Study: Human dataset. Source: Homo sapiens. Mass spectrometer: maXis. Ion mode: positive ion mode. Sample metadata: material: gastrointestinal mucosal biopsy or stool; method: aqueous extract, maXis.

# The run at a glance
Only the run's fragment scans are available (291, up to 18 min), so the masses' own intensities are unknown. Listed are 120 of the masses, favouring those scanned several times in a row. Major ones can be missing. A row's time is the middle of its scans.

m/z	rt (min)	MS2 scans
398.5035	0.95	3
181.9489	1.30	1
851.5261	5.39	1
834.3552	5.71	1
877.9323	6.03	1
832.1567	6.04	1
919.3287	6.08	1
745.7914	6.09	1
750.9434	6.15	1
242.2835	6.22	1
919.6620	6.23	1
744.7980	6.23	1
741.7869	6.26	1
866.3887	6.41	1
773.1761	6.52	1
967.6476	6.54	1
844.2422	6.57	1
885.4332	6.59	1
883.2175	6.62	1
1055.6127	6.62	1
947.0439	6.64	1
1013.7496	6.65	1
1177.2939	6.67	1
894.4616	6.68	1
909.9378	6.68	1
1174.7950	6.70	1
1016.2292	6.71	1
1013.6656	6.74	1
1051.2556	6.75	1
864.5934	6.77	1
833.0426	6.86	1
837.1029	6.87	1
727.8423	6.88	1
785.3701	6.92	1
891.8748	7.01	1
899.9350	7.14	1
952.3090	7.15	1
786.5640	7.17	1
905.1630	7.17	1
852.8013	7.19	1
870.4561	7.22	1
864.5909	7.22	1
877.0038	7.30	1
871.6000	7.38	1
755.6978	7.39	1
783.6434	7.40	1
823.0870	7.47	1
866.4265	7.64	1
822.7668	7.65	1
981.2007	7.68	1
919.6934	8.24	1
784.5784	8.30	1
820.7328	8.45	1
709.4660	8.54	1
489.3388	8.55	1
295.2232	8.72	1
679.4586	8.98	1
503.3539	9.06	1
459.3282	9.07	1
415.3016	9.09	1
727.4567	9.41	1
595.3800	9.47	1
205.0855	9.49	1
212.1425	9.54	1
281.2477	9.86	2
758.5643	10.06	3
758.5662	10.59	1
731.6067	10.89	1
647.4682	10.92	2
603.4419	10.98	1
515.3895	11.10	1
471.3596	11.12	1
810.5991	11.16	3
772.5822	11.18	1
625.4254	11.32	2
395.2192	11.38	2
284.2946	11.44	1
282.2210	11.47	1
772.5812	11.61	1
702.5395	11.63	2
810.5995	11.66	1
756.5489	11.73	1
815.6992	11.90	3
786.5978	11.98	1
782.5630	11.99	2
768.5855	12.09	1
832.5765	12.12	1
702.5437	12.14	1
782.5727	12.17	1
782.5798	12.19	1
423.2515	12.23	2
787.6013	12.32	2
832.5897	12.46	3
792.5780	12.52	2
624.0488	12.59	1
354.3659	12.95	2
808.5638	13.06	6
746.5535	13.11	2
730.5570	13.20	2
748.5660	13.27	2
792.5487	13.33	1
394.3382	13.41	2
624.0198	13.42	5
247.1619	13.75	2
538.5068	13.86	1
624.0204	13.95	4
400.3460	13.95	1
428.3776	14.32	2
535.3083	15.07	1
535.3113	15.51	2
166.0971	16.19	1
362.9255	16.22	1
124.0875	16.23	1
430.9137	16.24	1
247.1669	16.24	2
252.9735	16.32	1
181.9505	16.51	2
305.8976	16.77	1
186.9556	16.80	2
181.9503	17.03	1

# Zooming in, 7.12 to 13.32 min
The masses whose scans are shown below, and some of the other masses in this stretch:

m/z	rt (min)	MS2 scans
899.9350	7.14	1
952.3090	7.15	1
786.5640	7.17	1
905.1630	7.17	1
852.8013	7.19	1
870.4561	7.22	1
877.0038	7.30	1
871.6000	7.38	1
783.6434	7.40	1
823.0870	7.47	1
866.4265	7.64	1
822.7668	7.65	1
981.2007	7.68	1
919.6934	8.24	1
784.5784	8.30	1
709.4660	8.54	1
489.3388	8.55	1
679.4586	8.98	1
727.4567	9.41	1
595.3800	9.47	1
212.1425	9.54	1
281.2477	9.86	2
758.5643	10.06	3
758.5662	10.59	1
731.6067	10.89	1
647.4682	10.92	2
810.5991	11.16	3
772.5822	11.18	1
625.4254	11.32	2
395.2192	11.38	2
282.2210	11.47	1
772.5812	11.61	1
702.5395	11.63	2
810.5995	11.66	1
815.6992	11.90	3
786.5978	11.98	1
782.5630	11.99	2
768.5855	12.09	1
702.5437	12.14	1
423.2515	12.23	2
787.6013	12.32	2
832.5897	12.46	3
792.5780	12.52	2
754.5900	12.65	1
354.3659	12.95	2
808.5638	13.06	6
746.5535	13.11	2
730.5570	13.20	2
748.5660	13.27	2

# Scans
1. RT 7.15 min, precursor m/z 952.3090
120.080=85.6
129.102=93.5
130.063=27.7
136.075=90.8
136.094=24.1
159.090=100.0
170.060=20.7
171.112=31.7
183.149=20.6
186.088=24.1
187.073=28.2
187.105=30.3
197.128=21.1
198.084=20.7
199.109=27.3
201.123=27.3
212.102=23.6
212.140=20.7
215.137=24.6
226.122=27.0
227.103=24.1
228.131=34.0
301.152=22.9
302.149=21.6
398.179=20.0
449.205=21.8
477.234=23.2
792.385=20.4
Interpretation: Low-mass fragments fit 120.080 C8H10N+. Commonly read as 120.080 (phenylalanine immonium), though other structures fit.

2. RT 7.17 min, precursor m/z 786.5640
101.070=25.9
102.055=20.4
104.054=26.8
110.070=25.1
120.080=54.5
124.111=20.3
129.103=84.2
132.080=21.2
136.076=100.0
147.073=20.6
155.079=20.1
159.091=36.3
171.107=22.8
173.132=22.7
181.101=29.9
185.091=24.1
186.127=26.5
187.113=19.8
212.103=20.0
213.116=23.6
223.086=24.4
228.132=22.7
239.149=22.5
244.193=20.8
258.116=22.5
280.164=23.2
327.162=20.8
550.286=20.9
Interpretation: Low-mass fragments fit 173.132 C13H17+, 129.103 C6H13N2O+, 102.055 C4H8NO2+, 101.070 C4H9N2O+.

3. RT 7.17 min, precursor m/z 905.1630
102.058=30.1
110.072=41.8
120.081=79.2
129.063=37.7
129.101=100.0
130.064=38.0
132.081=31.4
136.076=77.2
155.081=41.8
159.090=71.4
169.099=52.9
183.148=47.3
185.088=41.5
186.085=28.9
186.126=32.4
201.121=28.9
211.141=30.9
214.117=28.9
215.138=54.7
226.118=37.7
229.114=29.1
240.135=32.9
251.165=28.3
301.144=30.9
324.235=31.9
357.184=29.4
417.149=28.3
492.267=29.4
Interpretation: Low-mass fragments fit 132.081 C9H10N+, 120.081 C8H10N+. Commonly read as 120.081 (phenylalanine immonium), though other structures fit.

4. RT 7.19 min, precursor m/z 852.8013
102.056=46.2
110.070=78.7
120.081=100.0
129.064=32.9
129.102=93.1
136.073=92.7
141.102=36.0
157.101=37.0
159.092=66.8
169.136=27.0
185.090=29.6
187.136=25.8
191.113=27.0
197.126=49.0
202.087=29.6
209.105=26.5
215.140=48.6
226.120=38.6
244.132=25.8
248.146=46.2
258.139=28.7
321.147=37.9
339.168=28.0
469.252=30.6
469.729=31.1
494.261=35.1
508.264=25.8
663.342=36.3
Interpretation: Low-mass fragments fit 157.101 C12H13+, 120.081 C8H10N+. Commonly read as 120.081 (phenylalanine immonium), though other structures fit.

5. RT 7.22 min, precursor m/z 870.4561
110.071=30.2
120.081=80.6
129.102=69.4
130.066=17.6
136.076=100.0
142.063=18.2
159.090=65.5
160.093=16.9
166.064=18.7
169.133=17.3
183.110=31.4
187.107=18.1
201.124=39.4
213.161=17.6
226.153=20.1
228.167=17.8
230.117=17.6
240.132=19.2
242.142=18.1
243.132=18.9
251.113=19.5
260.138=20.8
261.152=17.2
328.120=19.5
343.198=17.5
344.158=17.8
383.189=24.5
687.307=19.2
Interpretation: Low-mass fragments fit 130.066 C9H8N+, 120.081 C8H10N+. Commonly read as 130.066 (indole methylene), 120.081 (phenylalanine immonium), though other structures fit.

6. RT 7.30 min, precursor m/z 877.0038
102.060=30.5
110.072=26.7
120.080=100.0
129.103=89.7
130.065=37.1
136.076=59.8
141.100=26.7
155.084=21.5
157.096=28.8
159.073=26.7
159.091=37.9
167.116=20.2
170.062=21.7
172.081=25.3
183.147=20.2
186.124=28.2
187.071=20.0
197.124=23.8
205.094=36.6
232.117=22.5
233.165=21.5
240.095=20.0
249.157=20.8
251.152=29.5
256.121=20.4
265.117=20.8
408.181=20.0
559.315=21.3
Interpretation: Low-mass fragments fit 136.076 C8H10NO+, 130.065 C9H8N+. Commonly read as 136.076 (tyrosine immonium), 130.065 (indole methylene), though other structures fit.

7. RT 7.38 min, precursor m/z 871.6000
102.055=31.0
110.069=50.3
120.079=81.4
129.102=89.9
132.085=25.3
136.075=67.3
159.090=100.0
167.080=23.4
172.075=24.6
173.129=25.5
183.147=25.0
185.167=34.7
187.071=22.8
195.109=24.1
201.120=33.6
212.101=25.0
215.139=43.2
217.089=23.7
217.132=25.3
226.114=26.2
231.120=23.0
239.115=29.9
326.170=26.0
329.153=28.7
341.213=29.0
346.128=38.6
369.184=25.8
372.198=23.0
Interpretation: Low-mass fragments fit 102.055 C4H8NO2+.

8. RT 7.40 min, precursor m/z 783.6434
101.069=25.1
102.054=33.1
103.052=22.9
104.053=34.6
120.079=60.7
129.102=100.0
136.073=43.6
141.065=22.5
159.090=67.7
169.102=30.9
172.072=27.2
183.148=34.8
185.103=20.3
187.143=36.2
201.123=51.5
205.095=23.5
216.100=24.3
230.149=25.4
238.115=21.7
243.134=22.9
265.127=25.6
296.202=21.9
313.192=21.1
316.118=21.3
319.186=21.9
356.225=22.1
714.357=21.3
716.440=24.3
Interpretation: Low-mass fragments fit 169.102 C13H13+, 102.054 C4H8NO2+.

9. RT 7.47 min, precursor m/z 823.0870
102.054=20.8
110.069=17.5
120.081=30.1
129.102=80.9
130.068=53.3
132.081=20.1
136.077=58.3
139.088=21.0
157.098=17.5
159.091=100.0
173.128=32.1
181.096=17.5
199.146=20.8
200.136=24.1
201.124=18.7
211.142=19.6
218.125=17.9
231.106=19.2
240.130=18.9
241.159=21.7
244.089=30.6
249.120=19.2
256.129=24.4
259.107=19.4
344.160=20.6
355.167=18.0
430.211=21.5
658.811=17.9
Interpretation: Low-mass fragments fit 132.081 C9H10N+, 120.081 C8H10N+, 102.054 C4H8NO2+. Commonly read as 120.081 (phenylalanine immonium), though other structures fit.

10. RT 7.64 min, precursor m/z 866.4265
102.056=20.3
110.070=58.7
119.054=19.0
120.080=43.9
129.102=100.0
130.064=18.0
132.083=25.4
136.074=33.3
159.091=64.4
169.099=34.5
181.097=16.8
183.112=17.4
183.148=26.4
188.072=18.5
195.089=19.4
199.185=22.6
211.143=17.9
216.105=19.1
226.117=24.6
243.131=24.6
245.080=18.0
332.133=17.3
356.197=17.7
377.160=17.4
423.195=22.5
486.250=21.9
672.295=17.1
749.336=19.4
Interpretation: Low-mass fragments fit 120.080 C8H10N+. Commonly read as 120.080 (phenylalanine immonium), though other structures fit.

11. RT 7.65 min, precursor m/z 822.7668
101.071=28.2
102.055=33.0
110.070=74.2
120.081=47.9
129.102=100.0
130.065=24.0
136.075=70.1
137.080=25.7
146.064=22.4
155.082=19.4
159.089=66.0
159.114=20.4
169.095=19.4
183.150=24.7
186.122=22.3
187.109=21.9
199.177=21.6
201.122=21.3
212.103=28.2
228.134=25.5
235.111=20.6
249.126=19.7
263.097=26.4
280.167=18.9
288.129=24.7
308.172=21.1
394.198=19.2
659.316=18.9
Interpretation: Low-mass fragments fit 130.065 C9H8N+, 120.081 C8H10N+, 102.055 C4H8NO2+, 101.071 C4H9N2O+. Commonly read as 130.065 (indole methylene), 120.081 (phenylalanine immonium), though other structures fit.

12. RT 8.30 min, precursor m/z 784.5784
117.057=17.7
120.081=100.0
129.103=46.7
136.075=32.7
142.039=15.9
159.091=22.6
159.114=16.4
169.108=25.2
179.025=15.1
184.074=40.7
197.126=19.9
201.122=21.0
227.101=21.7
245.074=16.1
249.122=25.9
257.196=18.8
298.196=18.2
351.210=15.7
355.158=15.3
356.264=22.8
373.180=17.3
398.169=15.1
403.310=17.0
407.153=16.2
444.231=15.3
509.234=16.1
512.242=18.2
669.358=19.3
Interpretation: Low-mass fragments fit 129.103 C6H13N2O+, 120.081 C8H10N+. Commonly read as 120.081 (phenylalanine immonium), though other structures fit.

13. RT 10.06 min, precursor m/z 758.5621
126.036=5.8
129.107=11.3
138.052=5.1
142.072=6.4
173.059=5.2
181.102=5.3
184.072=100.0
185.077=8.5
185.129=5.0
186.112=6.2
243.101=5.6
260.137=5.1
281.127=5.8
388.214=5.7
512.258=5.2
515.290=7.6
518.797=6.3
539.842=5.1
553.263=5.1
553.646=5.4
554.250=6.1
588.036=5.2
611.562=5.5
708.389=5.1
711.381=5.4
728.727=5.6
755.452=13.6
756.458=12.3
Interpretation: Best ion formula, uncertain: C42H81NO8P+. Estimated probability 0.52.
Assigned peaks: 281.127 C15H22O3P+; 243.101 C15H15O3+; 186.112 C9H16NO3+; 184.072 C5H15NO4P+; 173.059 C11H9O2+

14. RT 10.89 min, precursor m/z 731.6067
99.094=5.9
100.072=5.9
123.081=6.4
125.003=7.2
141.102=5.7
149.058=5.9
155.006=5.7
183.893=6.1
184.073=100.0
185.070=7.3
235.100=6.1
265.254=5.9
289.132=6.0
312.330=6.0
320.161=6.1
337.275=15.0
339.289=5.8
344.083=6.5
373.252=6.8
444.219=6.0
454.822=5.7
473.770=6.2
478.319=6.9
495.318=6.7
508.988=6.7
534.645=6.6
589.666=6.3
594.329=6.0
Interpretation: [M+H]+ of SM 36:1;O2, C41H83N2O6P (rule-based lipid annotation). Only the total of carbons and double bonds is known.
Assigned peaks: 265.254 C18H33O+; 185.070 C11H9N2O+; 184.073 C5H15NO4P+; 141.102 C7H13N2O+; 123.081 C8H11O+

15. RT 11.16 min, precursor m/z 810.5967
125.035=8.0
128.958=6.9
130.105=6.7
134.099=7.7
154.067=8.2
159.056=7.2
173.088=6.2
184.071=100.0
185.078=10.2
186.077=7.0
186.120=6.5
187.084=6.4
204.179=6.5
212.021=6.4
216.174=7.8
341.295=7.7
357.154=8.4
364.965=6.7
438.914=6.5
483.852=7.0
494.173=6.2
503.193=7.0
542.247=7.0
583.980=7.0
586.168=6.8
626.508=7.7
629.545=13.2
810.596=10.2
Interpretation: Likely the lipid PC 38:4 (C46H84NO8P, [M+H]+). Estimated probability 0.74.
Assigned peaks: 810.596 precursor; 216.174 C15H22N+; 184.071 C5H15NO4P+; 125.035 C3H10O3P+

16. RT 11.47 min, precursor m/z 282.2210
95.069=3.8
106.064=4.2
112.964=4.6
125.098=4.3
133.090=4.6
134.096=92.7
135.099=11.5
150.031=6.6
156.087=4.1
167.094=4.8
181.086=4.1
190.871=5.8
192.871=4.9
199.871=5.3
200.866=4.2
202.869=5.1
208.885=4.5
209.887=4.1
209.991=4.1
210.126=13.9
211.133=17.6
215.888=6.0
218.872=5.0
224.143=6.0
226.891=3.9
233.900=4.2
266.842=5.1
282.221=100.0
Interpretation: C20H28N+; most likely C20H27N as [M+H]+. No structure assigned. Estimated probability 0.95.
Candidates for C20H27N [M+H]+, with the chance of each: DBDPA, CC(C)(C)c1ccc(Nc2ccc(C(C)(C)C)cc2)cc1, p=20%; N-phenyl-4-(2,4,4-trimethylpentan-2-yl)aniline, CC(C)(C)CC(C)(C)c1ccc(Nc2ccccc2)cc1, p=4%; not listed, p=76%
Assigned peaks: 282.221 precursor; 224.143 C16H18N+ loss of C4H10; 210.126 C15H16N+ loss of C5H12; 134.096 C9H12N+; 106.064 C7H8N+

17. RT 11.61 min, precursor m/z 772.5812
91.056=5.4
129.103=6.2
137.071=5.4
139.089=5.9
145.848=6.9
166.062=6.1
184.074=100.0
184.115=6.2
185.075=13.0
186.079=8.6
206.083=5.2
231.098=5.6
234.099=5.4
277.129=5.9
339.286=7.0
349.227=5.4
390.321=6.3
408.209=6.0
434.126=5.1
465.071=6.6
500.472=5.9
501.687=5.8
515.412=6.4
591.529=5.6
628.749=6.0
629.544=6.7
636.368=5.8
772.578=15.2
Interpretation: Best ion formula, uncertain: C43H83NO8P+. Estimated probability 0.80. Class: Glycerophospholipids.
Assigned peaks: 772.578 precursor; 390.321 C21H44NO5+; 339.286 C21H39O3+; 231.098 C7H20O6P+; 166.062 C5H13NO3P+

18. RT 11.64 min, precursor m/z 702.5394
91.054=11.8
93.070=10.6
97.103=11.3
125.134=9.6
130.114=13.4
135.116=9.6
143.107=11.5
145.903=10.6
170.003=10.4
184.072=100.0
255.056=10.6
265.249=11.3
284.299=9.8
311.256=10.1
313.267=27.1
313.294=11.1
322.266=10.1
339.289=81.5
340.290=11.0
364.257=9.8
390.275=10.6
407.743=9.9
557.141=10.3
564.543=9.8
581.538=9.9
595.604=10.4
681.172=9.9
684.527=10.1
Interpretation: Ion formula C39H77NO7P+; adduct and structure open. Estimated probability 0.92.
Assigned peaks: 684.527 C39H75NO6P+ loss of H2O; 390.275 C20H41NO4P+; 339.289 C21H39O3+; 311.256 C19H35O3+; 184.072 C5H15NO4P+; 143.107 C8H15O2+; 135.116 C10H15+; 93.070 C7H9+; 91.054 C7H7+

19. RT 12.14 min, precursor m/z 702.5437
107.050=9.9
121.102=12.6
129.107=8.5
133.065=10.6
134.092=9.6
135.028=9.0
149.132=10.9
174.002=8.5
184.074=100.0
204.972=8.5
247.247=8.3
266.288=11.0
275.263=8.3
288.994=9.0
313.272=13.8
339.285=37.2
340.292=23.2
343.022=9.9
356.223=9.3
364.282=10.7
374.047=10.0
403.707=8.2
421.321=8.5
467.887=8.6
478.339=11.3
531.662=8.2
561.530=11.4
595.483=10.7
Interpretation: Best ion formula, uncertain: C39H77NO7P+. Estimated probability 0.57.
Assigned peaks: 595.483 C36H68O4P+; 364.282 C22H38NO3+; 356.223 C22H30NO3+; 313.272 C19H37O3+; 149.132 C11H17+; 133.065 C9H9O+; 121.102 C9H13+; 107.050 C7H7O+

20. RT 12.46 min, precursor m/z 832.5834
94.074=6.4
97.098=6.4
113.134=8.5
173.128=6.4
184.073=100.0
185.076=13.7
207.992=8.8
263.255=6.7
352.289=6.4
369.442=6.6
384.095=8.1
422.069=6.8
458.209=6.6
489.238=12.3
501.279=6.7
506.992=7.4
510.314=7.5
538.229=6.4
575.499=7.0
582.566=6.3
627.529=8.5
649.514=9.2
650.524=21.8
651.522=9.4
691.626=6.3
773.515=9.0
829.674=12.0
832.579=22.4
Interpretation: C48H83NO8P+; most likely C48H82NO8P as [M+H]+. No structure assigned. Estimated probability 0.81.
Assigned peaks: 832.579 precursor; 773.515 C45H74O8P+ loss of C3H9N; 575.499 C37H67O4+; 510.314 C24H49NO8P+; 489.238 C27H38O6P+; 184.073 C5H15NO4P+; 113.134 C8H17+

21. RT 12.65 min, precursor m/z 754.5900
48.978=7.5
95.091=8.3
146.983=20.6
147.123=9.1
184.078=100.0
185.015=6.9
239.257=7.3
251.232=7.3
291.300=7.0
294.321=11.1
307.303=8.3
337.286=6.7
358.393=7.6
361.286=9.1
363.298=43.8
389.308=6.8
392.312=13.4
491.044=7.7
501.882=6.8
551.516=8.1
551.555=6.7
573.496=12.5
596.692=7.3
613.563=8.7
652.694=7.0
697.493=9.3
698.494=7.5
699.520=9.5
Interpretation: Low-mass fragments fit 147.123 C5H15N4O+.

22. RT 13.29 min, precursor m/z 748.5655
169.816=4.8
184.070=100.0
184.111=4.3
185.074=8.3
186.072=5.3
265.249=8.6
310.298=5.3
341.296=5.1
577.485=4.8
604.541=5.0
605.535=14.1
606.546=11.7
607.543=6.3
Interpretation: Best ion formula, uncertain: C44H79NO6P+. Much of the strong signal is not assigned to this ion.

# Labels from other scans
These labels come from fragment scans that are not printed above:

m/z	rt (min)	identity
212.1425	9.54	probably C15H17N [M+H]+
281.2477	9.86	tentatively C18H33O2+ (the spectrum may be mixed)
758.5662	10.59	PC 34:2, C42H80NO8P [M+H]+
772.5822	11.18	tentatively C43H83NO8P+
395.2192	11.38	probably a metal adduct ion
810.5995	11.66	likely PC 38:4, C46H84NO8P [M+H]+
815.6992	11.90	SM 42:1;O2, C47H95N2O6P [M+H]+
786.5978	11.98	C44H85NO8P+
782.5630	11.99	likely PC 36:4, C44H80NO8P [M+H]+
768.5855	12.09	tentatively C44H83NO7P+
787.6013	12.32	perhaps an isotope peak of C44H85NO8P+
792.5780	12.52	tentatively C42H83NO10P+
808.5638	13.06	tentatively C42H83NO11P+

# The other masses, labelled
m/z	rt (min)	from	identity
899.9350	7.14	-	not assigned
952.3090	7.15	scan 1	not assigned
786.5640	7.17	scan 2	not assigned
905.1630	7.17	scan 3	not assigned
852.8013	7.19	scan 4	not assigned
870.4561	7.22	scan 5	not assigned
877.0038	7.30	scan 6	not assigned
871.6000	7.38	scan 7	not assigned
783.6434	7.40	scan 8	not assigned
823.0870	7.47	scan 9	not assigned
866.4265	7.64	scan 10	not assigned
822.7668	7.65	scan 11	not assigned
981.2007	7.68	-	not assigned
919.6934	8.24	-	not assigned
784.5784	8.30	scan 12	not assigned
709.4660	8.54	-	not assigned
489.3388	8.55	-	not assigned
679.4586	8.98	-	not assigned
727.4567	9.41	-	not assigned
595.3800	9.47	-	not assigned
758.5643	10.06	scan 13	tentatively C42H81NO8P+
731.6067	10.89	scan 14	SM 36:1;O2, C41H83N2O6P [M+H]+
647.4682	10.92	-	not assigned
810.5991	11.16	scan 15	likely PC 38:4, C46H84NO8P [M+H]+
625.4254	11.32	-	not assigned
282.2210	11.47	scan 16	probably C20H27N [M+H]+
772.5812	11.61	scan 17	tentatively C43H83NO8P+
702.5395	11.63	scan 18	C39H77NO7P+
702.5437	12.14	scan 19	tentatively C39H77NO7P+
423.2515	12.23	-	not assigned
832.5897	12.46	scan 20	probably C48H82NO8P [M+H]+
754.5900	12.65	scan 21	not assigned
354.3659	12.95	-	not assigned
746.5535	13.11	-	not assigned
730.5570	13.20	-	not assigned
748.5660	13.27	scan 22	tentatively C44H79NO6P+ (the spectrum may be mixed)